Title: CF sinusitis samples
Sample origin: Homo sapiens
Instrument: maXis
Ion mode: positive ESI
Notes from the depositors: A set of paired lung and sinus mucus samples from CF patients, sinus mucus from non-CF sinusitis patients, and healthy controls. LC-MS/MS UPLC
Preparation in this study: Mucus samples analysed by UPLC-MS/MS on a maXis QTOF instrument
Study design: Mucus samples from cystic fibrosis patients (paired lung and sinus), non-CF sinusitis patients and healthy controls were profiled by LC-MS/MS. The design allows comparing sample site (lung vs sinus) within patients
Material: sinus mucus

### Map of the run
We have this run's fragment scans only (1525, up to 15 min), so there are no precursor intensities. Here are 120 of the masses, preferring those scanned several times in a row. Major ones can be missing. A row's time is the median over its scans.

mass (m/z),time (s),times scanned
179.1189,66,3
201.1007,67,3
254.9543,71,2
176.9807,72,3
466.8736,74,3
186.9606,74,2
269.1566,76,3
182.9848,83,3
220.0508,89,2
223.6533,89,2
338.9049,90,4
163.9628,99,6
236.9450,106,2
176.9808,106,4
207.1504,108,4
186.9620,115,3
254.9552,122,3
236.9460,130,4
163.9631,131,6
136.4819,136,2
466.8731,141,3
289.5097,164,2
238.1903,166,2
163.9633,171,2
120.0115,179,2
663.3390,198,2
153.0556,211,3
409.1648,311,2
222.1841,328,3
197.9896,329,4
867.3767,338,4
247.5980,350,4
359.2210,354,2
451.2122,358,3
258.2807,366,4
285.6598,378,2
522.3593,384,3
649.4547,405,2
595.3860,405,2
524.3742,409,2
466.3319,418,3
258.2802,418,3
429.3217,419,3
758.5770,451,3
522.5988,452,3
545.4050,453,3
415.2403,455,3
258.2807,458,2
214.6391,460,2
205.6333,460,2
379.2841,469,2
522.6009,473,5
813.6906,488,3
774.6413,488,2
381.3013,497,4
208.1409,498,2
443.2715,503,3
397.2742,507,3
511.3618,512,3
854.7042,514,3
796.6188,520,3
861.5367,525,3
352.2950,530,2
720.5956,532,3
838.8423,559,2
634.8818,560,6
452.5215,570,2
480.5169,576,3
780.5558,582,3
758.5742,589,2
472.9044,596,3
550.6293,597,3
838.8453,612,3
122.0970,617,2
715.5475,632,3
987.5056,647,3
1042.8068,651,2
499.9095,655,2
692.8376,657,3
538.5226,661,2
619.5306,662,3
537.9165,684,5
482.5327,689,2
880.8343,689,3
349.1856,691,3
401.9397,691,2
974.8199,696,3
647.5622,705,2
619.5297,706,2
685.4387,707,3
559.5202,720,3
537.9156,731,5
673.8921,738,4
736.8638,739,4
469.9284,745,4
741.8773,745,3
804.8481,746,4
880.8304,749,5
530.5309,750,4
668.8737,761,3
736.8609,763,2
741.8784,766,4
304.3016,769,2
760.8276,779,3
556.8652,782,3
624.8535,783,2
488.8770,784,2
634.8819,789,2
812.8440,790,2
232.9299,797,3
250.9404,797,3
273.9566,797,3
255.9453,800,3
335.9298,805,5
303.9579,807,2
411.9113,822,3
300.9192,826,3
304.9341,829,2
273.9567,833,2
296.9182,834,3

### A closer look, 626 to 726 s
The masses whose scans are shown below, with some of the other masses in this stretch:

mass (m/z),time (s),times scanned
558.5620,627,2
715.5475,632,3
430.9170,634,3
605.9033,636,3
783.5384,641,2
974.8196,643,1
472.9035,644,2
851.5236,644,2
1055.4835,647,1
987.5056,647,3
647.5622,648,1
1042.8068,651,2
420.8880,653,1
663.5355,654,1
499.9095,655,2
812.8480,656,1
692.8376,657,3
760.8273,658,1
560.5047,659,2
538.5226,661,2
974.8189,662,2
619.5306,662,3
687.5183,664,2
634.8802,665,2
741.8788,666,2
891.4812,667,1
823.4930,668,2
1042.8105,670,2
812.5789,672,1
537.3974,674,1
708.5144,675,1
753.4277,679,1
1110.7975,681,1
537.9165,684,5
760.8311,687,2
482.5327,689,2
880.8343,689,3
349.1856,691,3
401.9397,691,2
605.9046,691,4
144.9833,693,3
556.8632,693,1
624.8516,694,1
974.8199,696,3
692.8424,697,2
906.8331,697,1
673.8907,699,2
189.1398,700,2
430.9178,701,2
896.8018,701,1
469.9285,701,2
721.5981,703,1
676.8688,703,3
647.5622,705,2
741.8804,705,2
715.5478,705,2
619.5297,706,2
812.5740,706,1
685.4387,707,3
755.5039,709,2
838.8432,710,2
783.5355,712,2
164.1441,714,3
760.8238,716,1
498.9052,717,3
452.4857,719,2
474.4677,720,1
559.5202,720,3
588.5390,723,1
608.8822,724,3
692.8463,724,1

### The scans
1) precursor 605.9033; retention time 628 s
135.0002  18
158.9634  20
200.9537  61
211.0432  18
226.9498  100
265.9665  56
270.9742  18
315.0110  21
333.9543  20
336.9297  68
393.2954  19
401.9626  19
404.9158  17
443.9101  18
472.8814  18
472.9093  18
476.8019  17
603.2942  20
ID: Likely inorganic or metal-containing ion. (p = 0.65)

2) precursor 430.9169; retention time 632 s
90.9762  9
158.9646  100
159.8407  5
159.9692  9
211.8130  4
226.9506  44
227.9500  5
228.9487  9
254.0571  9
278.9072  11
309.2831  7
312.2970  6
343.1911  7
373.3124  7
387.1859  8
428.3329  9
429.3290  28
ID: Likely salt cluster ion. (p = 0.80)

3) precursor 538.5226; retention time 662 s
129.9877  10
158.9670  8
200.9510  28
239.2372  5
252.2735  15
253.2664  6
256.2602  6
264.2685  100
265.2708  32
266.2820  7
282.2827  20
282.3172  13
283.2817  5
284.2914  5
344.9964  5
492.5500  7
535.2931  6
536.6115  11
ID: The fragments point to ceramide: Cer 18:1;O2/16:0, C34H67NO3, [M+H]+.
Peaks:
239.2372 = C16H31O+
264.2685 = C18H34N+
282.3172 = C19H40N+

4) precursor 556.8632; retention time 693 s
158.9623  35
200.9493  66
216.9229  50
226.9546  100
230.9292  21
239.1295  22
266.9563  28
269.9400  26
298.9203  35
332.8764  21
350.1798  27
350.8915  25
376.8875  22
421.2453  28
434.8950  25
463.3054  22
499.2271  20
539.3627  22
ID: Likely inorganic or metal-containing ion. (p = 0.65)

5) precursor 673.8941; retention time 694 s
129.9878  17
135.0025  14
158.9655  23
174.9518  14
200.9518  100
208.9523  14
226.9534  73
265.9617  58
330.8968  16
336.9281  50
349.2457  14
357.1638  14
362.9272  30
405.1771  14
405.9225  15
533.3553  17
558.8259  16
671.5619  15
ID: Likely inorganic or metal-containing ion. (p = 0.65)

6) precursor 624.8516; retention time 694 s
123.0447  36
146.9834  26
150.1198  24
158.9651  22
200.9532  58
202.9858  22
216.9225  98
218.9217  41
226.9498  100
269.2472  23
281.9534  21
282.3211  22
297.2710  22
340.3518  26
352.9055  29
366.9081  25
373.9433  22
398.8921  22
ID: Likely inorganic or metal-containing ion. (p = 0.65)

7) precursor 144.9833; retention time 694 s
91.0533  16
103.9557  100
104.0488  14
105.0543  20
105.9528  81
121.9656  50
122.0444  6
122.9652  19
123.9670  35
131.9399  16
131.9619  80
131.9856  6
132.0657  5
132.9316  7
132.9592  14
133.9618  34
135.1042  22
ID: Likely inorganic or metal-containing ion. (p = 0.80)

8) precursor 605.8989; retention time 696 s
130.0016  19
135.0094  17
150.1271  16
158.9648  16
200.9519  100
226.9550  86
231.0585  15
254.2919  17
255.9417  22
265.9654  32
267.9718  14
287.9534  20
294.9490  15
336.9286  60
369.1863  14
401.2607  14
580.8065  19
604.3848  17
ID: Likely inorganic or metal-containing ion. (p = 0.65)

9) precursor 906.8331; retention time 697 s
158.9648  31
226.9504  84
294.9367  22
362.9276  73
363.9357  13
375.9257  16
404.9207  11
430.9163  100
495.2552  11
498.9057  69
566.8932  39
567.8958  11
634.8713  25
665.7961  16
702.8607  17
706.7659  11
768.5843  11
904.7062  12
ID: Reads as salt cluster ion (C13H13O26Na14+). (p = 0.64)

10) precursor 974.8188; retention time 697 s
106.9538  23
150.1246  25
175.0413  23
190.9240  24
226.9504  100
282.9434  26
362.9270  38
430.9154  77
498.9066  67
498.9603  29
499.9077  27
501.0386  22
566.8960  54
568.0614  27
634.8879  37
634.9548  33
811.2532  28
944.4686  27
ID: Tentative composition C63H108NO6+. This scan alone may not settle the call. Some main peaks are unassigned, so the spectrum may be mixed.

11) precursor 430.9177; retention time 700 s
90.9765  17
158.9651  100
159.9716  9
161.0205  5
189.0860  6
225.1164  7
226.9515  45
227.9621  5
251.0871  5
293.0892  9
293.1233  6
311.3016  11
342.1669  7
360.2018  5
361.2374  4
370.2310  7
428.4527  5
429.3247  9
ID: Likely salt cluster ion. (p = 0.80)

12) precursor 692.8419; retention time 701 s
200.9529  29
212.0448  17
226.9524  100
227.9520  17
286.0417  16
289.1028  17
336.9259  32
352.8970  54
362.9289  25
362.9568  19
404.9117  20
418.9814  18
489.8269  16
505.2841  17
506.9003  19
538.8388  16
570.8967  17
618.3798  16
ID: Likely inorganic or metal-containing ion. (p = 0.65)

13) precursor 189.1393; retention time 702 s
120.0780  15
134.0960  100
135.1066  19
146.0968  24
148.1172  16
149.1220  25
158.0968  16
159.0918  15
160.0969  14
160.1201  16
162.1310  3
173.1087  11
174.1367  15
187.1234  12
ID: Ion formula C12H17N2+; adduct and structure open. This scan alone may not settle the call.

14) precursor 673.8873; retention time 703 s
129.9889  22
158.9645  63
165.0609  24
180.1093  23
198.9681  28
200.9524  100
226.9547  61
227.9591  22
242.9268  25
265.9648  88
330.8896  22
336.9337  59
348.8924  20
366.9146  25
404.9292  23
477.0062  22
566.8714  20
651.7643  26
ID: Likely inorganic or metal-containing ion. (p = 0.65)

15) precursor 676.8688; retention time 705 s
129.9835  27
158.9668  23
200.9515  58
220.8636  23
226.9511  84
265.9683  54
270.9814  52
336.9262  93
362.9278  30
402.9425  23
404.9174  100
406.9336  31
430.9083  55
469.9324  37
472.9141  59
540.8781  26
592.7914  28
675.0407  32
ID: Likely inorganic or metal-containing ion. (p = 0.65)

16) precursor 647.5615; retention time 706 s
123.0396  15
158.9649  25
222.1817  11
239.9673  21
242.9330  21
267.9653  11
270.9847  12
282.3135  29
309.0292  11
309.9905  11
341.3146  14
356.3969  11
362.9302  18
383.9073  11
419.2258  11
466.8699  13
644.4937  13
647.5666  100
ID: Likely inorganic or metal-containing ion. (p = 0.65)

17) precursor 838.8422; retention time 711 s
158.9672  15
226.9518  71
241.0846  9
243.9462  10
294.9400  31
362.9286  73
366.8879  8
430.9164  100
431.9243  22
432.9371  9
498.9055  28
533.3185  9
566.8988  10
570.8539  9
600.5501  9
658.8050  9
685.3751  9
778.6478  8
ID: Likely salt cluster ion. This scan alone may not settle the call. (p = 0.61)

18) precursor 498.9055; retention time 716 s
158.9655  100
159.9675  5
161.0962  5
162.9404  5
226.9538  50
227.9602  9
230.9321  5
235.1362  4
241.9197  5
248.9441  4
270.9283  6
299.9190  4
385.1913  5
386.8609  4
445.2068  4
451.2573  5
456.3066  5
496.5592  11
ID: Likely salt cluster ion. (p = 0.80)

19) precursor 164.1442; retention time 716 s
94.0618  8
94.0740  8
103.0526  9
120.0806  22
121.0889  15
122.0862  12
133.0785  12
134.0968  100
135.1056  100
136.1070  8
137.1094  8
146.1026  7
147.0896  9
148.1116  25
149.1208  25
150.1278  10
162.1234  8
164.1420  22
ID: Ion C11H18N+, likely [M+H]+ of C11H17N; structure open. This scan alone may not settle the call. (p = 0.91).
Peaks:
120.0806 = C8H10N+
121.0889 = C8H11N+•
134.0968 = C9H12N+
135.1056 = C9H13N+•
149.1208 = C10H15N+•
150.1278 = C10H16N+

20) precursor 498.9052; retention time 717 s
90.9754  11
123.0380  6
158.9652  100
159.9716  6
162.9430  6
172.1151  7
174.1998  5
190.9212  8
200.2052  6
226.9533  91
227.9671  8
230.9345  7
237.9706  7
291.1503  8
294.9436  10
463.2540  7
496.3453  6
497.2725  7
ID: Likely salt cluster ion. (p = 0.80)

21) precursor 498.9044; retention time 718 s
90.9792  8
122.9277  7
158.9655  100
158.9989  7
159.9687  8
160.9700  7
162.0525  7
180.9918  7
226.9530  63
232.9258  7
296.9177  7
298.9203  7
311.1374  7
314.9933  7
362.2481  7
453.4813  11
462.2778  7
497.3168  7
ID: Likely salt cluster ion. This scan alone may not settle the call. (p = 0.78)

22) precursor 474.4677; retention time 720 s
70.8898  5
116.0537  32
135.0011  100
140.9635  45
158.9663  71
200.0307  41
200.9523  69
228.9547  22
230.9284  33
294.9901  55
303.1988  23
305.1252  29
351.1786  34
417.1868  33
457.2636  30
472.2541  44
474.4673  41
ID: Tentative composition C30H61NNaO+. This ion alone may not settle the call. Some main peaks are unassigned, so the spectrum may be mixed.

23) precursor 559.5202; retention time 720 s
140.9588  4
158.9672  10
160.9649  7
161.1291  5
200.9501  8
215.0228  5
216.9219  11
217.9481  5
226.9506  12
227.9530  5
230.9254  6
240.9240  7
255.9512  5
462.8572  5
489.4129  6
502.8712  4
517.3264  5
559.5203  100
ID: Likely inorganic or metal-containing ion. (p = 0.65)

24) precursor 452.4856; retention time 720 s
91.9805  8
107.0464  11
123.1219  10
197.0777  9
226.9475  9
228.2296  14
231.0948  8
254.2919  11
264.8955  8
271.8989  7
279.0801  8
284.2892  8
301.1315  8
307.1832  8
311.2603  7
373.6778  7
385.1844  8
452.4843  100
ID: Tentative composition C30H62NO+. This scan alone may not settle the call.

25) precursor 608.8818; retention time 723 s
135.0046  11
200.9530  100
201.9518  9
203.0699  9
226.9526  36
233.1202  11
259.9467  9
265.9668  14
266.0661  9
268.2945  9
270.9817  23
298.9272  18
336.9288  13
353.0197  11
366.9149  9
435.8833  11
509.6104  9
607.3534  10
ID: Likely inorganic or metal-containing ion. (p = 0.65)

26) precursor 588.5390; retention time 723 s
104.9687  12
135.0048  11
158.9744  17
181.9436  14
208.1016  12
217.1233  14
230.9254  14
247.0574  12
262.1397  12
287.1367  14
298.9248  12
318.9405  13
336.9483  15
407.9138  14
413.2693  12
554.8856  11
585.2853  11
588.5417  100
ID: Likely inorganic or metal-containing ion. (p = 0.65)

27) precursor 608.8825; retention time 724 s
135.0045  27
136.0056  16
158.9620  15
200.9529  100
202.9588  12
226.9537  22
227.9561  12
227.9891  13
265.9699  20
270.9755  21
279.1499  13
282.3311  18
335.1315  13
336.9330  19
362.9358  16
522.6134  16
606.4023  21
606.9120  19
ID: Likely inorganic or metal-containing ion. (p = 0.65)

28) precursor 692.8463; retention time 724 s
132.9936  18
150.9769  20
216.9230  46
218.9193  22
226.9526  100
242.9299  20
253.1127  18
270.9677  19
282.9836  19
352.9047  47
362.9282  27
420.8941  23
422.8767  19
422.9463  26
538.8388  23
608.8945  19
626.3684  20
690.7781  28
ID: Likely inorganic or metal-containing ion. (p = 0.65)

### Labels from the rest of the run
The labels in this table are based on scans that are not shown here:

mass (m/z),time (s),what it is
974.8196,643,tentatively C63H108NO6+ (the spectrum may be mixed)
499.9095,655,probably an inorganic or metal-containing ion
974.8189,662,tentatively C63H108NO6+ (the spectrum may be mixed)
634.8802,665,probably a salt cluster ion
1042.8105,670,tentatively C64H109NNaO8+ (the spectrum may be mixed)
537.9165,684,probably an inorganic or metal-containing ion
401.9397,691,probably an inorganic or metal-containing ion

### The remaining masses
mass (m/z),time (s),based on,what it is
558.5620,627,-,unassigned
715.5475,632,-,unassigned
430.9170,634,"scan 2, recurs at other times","probably a salt cluster ion (perhaps background, or a peak's tail)"
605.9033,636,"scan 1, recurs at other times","probably an inorganic or metal-containing ion (perhaps background, or a peak's tail)"
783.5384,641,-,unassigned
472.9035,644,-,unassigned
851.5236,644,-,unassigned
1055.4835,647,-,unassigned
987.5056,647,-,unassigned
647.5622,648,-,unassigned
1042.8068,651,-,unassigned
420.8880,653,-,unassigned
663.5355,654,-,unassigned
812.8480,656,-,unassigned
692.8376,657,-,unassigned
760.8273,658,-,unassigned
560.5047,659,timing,probably [M+Na]+ of the molecule that gives 538.5226 (Cer 18:1;O2/16:0)
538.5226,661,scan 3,"Cer 18:1;O2/16:0, C34H67NO3 [M+H]+"
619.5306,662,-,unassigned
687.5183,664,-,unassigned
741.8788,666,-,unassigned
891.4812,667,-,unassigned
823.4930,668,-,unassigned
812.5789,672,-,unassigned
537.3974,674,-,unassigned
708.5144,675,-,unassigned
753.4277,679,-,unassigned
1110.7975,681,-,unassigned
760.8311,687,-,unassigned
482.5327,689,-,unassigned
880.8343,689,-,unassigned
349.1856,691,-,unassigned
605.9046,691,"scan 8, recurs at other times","probably an inorganic or metal-containing ion (perhaps background, or a peak's tail)"
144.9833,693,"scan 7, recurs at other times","probably an inorganic or metal-containing ion (perhaps background, or a peak's tail)"
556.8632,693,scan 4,probably an inorganic or metal-containing ion
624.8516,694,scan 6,probably an inorganic or metal-containing ion
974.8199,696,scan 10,tentatively C63H108NO6+ (the spectrum may be mixed)
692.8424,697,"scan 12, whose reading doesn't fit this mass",unassigned
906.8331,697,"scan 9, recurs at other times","probably a salt cluster ion (perhaps background, or a peak's tail)"
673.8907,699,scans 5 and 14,probably an inorganic or metal-containing ion
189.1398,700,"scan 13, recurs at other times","probably C12H17N2+ (perhaps background, or a peak's tail)"
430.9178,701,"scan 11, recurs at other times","probably a salt cluster ion (perhaps background, or a peak's tail)"
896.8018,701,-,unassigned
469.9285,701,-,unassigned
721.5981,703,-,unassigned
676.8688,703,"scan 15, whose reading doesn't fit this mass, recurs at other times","unassigned (perhaps background, or a peak's tail)"
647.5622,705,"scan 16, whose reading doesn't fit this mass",unassigned
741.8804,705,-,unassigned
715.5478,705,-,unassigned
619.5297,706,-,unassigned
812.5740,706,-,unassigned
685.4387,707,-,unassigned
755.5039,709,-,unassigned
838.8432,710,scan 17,probably a salt cluster ion
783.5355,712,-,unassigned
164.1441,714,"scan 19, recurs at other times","probably C11H17N [M+H]+ (perhaps background, or a peak's tail)"
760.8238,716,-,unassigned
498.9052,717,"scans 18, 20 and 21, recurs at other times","probably a salt cluster ion (perhaps background, or a peak's tail)"
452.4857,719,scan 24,tentatively C30H62NO+
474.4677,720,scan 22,tentatively C30H61NNaO+ (the spectrum may be mixed)
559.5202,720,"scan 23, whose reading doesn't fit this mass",unassigned
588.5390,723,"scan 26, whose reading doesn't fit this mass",unassigned
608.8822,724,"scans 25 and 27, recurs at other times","probably an inorganic or metal-containing ion (perhaps background, or a peak's tail)"
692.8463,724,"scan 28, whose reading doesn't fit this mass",unassigned

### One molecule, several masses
- At 661 s, 2 masses probably come from one molecule, Cer 18:1;O2/16:0 (C34H67NO3): 538.5226 [M+H]+ and 560.5047 [M+Na]+.